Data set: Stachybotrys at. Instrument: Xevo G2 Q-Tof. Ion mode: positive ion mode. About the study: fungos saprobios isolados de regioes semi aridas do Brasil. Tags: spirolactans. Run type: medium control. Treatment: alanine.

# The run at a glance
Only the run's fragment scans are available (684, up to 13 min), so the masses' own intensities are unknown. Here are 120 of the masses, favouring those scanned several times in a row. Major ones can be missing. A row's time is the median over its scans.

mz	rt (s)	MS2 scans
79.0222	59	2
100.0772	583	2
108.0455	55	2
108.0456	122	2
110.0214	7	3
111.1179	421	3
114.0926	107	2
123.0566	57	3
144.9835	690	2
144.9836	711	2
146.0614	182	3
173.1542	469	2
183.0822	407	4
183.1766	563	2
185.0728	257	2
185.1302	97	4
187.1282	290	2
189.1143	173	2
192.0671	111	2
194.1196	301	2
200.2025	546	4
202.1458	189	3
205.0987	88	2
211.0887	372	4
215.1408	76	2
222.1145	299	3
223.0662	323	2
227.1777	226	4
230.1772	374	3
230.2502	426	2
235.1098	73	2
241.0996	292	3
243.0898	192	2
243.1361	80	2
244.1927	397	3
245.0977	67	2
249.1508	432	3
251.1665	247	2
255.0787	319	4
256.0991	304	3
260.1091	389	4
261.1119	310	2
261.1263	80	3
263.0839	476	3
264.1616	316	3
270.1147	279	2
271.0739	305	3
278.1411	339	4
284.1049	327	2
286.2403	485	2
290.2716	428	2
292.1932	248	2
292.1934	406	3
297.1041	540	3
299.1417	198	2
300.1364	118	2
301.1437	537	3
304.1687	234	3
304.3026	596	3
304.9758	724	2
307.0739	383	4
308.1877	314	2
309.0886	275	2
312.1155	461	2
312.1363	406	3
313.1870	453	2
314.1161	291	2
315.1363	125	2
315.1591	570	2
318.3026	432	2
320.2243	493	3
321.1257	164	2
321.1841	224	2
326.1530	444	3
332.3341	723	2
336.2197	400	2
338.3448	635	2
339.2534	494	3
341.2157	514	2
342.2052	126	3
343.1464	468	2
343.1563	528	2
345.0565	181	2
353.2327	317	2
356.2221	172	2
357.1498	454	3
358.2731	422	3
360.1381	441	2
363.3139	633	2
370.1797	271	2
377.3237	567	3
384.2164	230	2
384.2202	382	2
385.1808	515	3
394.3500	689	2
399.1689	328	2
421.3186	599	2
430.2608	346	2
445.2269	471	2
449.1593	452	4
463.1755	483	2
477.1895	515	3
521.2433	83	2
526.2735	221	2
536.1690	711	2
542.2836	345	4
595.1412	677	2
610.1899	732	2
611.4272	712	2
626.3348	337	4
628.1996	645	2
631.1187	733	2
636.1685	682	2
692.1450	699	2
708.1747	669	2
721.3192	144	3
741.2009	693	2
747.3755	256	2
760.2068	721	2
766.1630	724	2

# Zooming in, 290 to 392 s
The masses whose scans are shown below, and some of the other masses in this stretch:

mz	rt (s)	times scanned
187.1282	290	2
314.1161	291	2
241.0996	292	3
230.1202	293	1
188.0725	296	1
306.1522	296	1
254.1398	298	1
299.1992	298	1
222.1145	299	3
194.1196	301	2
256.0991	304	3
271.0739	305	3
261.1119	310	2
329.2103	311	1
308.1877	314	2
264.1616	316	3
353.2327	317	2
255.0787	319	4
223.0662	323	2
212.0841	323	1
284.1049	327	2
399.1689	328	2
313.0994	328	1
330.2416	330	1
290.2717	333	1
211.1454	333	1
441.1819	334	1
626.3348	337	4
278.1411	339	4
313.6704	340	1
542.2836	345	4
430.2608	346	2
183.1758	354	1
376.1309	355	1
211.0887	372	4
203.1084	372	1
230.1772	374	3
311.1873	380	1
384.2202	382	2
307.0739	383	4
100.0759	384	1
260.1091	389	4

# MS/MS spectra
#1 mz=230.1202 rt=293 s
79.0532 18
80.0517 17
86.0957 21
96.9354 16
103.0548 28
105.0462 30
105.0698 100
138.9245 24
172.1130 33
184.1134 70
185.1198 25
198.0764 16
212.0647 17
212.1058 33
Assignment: Likely formula C14H15NO2 ([M+H]+, ion C14H16NO2+). Some main peaks are unassigned, so the spectrum may be mixed.

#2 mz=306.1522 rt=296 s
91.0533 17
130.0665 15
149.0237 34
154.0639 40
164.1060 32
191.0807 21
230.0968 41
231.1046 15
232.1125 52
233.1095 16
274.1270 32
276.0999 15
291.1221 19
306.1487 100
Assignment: Best ion formula, uncertain: C20H20NO2+.

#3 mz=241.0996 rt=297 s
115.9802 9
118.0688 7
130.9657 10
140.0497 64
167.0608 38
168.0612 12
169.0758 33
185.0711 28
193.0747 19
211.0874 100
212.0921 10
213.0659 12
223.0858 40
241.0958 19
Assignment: Likely formula C14H12N2O2 ([M+H]+, ion C14H13N2O2+).
Possible structures for C14H12N2O2 [M+H]+ (probability): 3-hydroxy-1-(9H-pyrido[3,4-b]indol-1-yl)propan-1-one, O=C(CCO)c1nccc2c1[nH]c1ccccc12 (in silico) (0.19); not listed (0.81)
Peak formulas, by exact mass: m/z 140.0497 C10H6N+; m/z 167.0608 C11H7N2+ (loss of C3H6O2); m/z 169.0758 C11H9N2+ (loss of C3H4O2); m/z 185.0711 C11H9N2O+ (loss of C3H4O); m/z 193.0747 C13H9N2+ (loss of CH4O2); m/z 211.0874 C13H11N2O+ (loss of CH2O); m/z 213.0659 C12H9N2O2+ (loss of C2H4); m/z 223.0858 C14H11N2O+ (loss of H2O); m/z 241.0958 C14H13N2O2+ (precursor)

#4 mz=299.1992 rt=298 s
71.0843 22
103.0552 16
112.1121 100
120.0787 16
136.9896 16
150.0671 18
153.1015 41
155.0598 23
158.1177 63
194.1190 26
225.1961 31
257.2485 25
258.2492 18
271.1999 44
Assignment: Ranked ion formulas (unconfirmed): C15H27N2O4+, score 0.26. Mass differences fit CO to 271.1999, C2H2O3 to 225.1961. By mass alone: 112.1121 C7H14N+, 71.0843 C5H11+.

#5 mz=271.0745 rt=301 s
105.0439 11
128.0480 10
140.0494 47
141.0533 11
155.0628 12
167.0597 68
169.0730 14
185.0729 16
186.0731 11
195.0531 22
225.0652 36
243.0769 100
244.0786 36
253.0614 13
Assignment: Likely formula C14H10N2O4 ([M+H]+, ion C14H11N2O4+). Likely class: Harmala alkaloids.
Peak formulas, by exact mass: m/z 105.0439 C6H5N2+; m/z 128.0480 C9H6N+; m/z 140.0494 C10H6N+; m/z 167.0597 C11H7N2+; m/z 225.0652 C13H9N2O2+ (loss of CH2O2); m/z 243.0769 C13H11N2O3+ (loss of CO); m/z 253.0614 C14H9N2O3+ (loss of H2O)

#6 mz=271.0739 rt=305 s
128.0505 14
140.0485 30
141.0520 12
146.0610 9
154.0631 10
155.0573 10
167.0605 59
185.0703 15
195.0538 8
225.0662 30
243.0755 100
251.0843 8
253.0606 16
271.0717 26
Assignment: Likely formula C14H10N2O4 ([M+H]+, ion C14H11N2O4+). Likely class: Harmala alkaloids.
Peak formulas, by exact mass: m/z 140.0485 C10H6N+; m/z 167.0605 C11H7N2+; m/z 185.0703 C11H9N2O+ (loss of C3H2O3); m/z 195.0538 C12H7N2O+ (loss of C2H4O3); m/z 225.0662 C13H9N2O2+ (loss of CH2O2); m/z 243.0755 C13H11N2O3+ (loss of CO); m/z 253.0606 C14H9N2O3+ (loss of H2O); m/z 271.0717 C14H11N2O4+ (precursor)

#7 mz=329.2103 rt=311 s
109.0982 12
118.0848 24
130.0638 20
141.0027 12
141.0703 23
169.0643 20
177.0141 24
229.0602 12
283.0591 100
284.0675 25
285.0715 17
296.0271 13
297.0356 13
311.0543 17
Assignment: By mass alone: 141.0703 C11H9+, 118.0848 C5H12NO2+.

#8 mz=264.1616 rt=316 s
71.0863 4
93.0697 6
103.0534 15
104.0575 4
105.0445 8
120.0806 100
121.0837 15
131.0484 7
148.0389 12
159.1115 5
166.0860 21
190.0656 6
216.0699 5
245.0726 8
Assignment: Likely formula C15H21NO3 ([M+H]+, ion C15H22NO3+). Likely class: Carboxylic acids and derivatives.
Possible structures for C15H21NO3 [M+H]+ (probability): Phe-C6:0, CCCCCC(=O)NC(Cc1ccccc1)C(=O)O (0.21); 2-(4-methylpentanoylamino)-3-phenylpropanoic acid, CC(C)CCC(=O)NC(Cc1ccccc1)C(=O)O (0.19); not listed (0.60)
Peak formulas, by exact mass: m/z 71.0863 C5H11+; m/z 93.0697 C7H9+; m/z 103.0534 C8H7+; m/z 120.0806 C8H10N+; m/z 131.0484 C9H7O+; m/z 148.0389 C8H6NO2+; m/z 166.0860 C9H12NO2+ (loss of C6H10O)

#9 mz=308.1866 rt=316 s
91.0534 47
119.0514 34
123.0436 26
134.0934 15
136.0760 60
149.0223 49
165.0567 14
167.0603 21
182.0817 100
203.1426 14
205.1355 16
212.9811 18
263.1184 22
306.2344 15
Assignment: Tentatively Tyr-C8:0, CCCCCCCC(=O)NC(Cc1ccc(O)cc1)C(=O)O or a related isomer (C17H25NO4, [M+H]+). Likely class: Carboxylic acids and derivatives.
Possible structures for C17H25NO4 [M+H]+ (probability): Tyr-C8:0, CCCCCCCC(=O)NC(Cc1ccc(O)cc1)C(=O)O (0.14); not listed (0.86)
Peak formulas, by exact mass: m/z 91.0534 C7H7+; m/z 123.0436 C7H7O2+; m/z 136.0760 C8H10NO+; m/z 149.0223 C8H5O3+; m/z 165.0567 C12H7N+•; m/z 182.0817 C9H12NO3+; m/z 203.1426 C14H19O+

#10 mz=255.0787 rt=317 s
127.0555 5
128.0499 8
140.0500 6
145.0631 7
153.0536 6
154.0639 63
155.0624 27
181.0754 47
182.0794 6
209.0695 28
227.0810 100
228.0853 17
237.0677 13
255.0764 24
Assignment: Level 3: related to the [M+H]+ ion of 11-Hydroxycanthin-6-one, O=c1cccc2c1c1cc[nH]c3ccc(=O)n2c31, with +H2O (+18.0106 Da). That gives C14H11N2O3+. The scaffold is a hypothesis.
Peak formulas, by exact mass: m/z 128.0499 C9H6N+; m/z 140.0500 C10H6N+; m/z 154.0639 C11H8N+; m/z 181.0754 C12H9N2+ (loss of C2H2O3); m/z 209.0695 C13H9N2O+ (loss of CH2O2); m/z 227.0810 C13H11N2O2+ (loss of CO); m/z 255.0764 C14H11N2O3+ (precursor)

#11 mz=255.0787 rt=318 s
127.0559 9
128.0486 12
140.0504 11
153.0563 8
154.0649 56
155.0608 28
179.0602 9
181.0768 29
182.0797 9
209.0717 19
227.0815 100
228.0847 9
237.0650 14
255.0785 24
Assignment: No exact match. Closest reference: 11-Hydroxycanthin-6-one, O=c1cccc2c1c1cc[nH]c3ccc(=O)n2c31 ([M+H]+ 237.0659), shifted by +18.0106 (+H2O). That gives C14H11N2O3+. Treat the relationship as a lead only.
Peak formulas, by exact mass: m/z 128.0486 C9H6N+; m/z 154.0649 C11H8N+; m/z 155.0608 C10H7N2+; m/z 179.0602 C12H7N2+ (loss of C2H4O3); m/z 209.0717 C13H9N2O+ (loss of CH2O2); m/z 227.0815 C13H11N2O2+ (loss of CO); m/z 237.0650 C14H9N2O2+ (loss of H2O); m/z 255.0785 C14H11N2O3+ (precursor)

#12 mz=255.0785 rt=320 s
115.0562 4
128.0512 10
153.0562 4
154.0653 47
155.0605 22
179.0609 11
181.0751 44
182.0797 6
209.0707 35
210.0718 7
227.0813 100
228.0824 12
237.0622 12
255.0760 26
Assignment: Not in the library, but it fragments like 11-Hydroxycanthin-6-one (O=c1cccc2c1c1cc[nH]c3ccc(=O)n2c31) offset by +18.0106 = +H2O. That gives C14H11N2O3+. The link is tentative.
Peak formulas, by exact mass: m/z 154.0653 C11H8N+; m/z 155.0605 C10H7N2+; m/z 179.0609 C12H7N2+ (loss of C2H4O3); m/z 181.0751 C12H9N2+ (loss of C2H2O3); m/z 209.0707 C13H9N2O+ (loss of CH2O2); m/z 227.0813 C13H11N2O2+ (loss of CO); m/z 255.0760 C14H11N2O3+ (precursor)

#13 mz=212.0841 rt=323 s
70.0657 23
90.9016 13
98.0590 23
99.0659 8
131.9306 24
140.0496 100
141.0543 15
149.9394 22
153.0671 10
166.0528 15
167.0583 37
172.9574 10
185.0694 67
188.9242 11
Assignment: Likely formula C12H9N3O ([M+H]+, ion C12H10N3O+).
Peak formulas, by exact mass: m/z 140.0496 C10H6N+ (loss of C2H4N2O); m/z 166.0528 C11H6N2+•; m/z 185.0694 C11H9N2O+ (loss of HCN)

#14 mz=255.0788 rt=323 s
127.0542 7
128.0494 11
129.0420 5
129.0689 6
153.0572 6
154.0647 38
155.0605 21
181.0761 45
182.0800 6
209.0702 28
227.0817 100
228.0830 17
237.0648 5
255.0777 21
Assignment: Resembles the [M+H]+ spectrum of 11-Hydroxycanthin-6-one (O=c1cccc2c1c1cc[nH]c3ccc(=O)n2c31, m/z 237.0659); the precursor differs by +H2O. That gives C14H11N2O3+. The link is tentative.
Peak formulas, by exact mass: m/z 127.0542 C10H7+; m/z 128.0494 C9H6N+; m/z 154.0647 C11H8N+; m/z 155.0605 C10H7N2+; m/z 181.0761 C12H9N2+ (loss of C2H2O3); m/z 209.0702 C13H9N2O+ (loss of CH2O2); m/z 227.0817 C13H11N2O2+ (loss of CO); m/z 237.0648 C14H9N2O2+ (loss of H2O); m/z 255.0777 C14H11N2O3+ (precursor)

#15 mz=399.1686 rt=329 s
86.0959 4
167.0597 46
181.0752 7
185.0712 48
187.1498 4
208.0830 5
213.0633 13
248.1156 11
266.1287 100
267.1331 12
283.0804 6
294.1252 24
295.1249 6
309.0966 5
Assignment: Likely formula C20H22N4O5 ([M+H]+, ion C20H23N4O5+).
Possible structures for C20H22N4O5 [M+H]+ (probability): CC(C)C(NC(=O)c1cc2c(cn1)[nH]c1ccccc12)C(=O)NC(CO)C(=O)O (in silico) (0.22); not listed (0.78)
Peak formulas, by exact mass: m/z 86.0959 C5H12N+; m/z 167.0597 C11H7N2+; m/z 181.0752 C12H9N2+; m/z 185.0712 C11H9N2O+; m/z 213.0633 C9H11NO5+•; m/z 248.1156 C13H16N2O3+•; m/z 266.1287 C16H16N3O+; m/z 283.0804 C14H11N4O3+; m/z 309.0966 C16H13N4O3+ (loss of C4H10O2)

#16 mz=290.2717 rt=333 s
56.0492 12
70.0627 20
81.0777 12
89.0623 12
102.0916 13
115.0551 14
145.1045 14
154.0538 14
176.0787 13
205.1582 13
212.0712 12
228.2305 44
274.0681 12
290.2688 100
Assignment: Best ion formula, uncertain: C16H36NO3+.

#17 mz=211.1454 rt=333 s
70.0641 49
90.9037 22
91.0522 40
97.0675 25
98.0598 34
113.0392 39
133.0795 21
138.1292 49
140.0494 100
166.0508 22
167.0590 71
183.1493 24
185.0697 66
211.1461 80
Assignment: No annotation.

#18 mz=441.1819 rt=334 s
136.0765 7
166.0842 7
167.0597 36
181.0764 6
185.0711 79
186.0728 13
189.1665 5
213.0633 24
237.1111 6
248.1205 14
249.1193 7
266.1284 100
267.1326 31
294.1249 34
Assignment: Likely formula C22H24N4O6 ([M+H]+, ion C22H25N4O6+). Likely class: Carboxylic acids and derivatives. This scan alone may not settle the call.
Possible structures for C22H24N4O6 [M+H]+ (probability): CC(C)C(NC(=O)c1cc2c(cn1)[nH]c1ccccc12)C(=O)NC(CCC(=O)O)C(=O)O (in silico) (0.18); not listed (0.82)
Peak formulas, by exact mass: m/z 167.0597 C11H7N2+; m/z 181.0764 C12H9N2+; m/z 185.0711 C11H9N2O+; m/z 213.0633 C9H11NO5+•; m/z 249.1193 C8H17N4O5+; m/z 266.1284 C16H16N3O+; m/z 294.1249 C19H18O3+•

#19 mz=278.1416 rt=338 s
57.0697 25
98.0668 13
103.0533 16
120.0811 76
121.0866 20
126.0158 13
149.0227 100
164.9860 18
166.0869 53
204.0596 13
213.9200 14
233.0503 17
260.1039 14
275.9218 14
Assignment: Likely formula C15H19NO4 ([M+H]+, ion C15H20NO4+).
Peak formulas, by exact mass: m/z 57.0697 C4H9+; m/z 103.0533 C8H7+; m/z 120.0811 C8H10N+; m/z 149.0227 C8H5O3+; m/z 166.0869 C9H12NO2+; m/z 260.1039 C15H16O4+•

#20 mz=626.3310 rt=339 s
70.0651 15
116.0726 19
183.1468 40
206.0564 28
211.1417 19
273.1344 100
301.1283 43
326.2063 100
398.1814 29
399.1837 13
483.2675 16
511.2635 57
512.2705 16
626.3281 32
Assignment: Likely formula C31H43N7O7 ([M+H]+, ion C31H44N7O7+).
Peak formulas, by exact mass: m/z 70.0651 C4H8N+; m/z 211.1417 C9H17N5O+•; m/z 273.1344 C14H17N4O2+; m/z 398.1814 C20H24N5O4+; m/z 511.2635 C26H35N6O5+; m/z 512.2705 C28H38N3O6+; m/z 626.3281 C31H44N7O7+ (precursor)

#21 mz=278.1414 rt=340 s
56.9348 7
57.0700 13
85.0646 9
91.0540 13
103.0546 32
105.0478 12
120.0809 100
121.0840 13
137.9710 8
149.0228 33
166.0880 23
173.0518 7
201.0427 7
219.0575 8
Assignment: Likely formula C15H19NO4 ([M+H]+, ion C15H20NO4+). Likely class: Carboxylic acids and derivatives.
Peak formulas, by exact mass: m/z 57.0700 C4H9+; m/z 85.0646 C5H9O+; m/z 91.0540 C7H7+; m/z 103.0546 C8H7+; m/z 120.0809 C8H10N+; m/z 149.0228 C8H5O3+

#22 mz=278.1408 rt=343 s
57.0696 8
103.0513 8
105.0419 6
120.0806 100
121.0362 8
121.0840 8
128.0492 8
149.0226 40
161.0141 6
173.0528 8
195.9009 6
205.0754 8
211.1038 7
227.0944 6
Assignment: Likely formula C15H19NO4 ([M+H]+, ion C15H20NO4+). Likely class: Carboxylic acids and derivatives.
Peak formulas, by exact mass: m/z 57.0696 C4H9+; m/z 120.0806 C8H10N+; m/z 128.0492 C9H6N+; m/z 149.0226 C8H5O3+

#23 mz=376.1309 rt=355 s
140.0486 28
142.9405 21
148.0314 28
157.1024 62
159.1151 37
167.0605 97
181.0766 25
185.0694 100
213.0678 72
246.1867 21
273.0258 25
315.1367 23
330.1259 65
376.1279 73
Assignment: Best ion formula, uncertain: C21H18N3O4+. This scan alone may not settle the call.

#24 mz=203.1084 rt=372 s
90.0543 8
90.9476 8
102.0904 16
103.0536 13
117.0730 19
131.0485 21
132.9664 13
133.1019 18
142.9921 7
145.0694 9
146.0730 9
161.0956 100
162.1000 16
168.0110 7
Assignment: Composition C13H15O2+; not identified further.
Possible structures for C13H14O2 [M+H]+ (probability): octadecanoyl-[ACP], C=C(C)C1Cc2cc(C(C)=O)ccc2O1 (0.11); not listed (0.89)
Peak formulas, by exact mass: m/z 103.0536 C8H7+; m/z 131.0485 C9H7O+ (loss of C4H8O); m/z 161.0956 C11H13O+ (loss of C2H2O)

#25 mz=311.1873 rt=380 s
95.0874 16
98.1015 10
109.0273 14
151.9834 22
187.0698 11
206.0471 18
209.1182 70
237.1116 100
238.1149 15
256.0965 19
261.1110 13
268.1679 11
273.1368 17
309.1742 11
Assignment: Likely formula C17H26O5 ([M+H]+, ion C17H27O5+).

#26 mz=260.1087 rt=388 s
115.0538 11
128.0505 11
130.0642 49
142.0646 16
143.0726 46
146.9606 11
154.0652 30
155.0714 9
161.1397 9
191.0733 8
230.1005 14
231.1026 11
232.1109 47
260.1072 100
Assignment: Best ion formula, uncertain: C18H14NO+.

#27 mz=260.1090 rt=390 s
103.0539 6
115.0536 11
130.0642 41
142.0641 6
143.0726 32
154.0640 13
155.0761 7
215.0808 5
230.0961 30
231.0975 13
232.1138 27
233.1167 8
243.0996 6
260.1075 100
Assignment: Composition C18H14NO+; not identified further.
Peak formulas, by exact mass: m/z 103.0539 C8H7+; m/z 115.0536 C9H7+; m/z 130.0642 C9H8N+; m/z 142.0641 C10H8N+; m/z 143.0726 C10H9N+•; m/z 154.0640 C11H8N+; m/z 230.0961 C17H12N+ (loss of CH2O); m/z 260.1075 C18H14NO+ (precursor)

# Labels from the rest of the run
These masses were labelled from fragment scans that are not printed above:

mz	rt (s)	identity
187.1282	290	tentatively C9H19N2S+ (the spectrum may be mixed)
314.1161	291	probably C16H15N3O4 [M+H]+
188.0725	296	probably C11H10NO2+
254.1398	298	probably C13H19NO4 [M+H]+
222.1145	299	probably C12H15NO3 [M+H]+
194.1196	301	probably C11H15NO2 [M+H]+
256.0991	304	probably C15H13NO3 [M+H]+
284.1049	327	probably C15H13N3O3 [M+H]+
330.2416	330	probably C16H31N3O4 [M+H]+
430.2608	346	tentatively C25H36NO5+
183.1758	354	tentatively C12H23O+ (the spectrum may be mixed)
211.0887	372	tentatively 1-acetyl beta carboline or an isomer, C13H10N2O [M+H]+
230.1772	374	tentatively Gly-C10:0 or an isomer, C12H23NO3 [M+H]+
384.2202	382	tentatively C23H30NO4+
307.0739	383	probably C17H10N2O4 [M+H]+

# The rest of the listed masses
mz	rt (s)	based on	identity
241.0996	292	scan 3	probably C14H12N2O2 [M+H]+
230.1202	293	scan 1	probably C14H15NO2 [M+H]+ (the spectrum may be mixed)
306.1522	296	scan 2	tentatively C20H20NO2+
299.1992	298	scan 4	unknown
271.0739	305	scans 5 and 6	probably C14H10N2O4 [M+H]+
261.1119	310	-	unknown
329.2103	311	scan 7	unknown
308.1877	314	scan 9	tentatively Tyr-C8:0 or an isomer, C17H25NO4 [M+H]+
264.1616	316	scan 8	probably C15H21NO3 [M+H]+
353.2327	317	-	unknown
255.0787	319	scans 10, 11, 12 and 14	C14H11N2O3+
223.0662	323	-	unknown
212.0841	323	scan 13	probably C12H9N3O [M+H]+
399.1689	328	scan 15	probably C20H22N4O5 [M+H]+
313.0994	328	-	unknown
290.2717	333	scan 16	tentatively C16H36NO3+
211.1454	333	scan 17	unknown
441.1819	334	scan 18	probably C22H24N4O6 [M+H]+
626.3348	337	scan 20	probably C31H43N7O7 [M+H]+
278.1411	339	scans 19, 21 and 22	probably C15H19NO4 [M+H]+
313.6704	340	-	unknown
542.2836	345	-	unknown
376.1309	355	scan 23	tentatively C21H18N3O4+
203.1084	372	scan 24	C13H15O2+
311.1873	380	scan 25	probably C17H26O5 [M+H]+
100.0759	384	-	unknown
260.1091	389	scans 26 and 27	tentatively C18H14NO+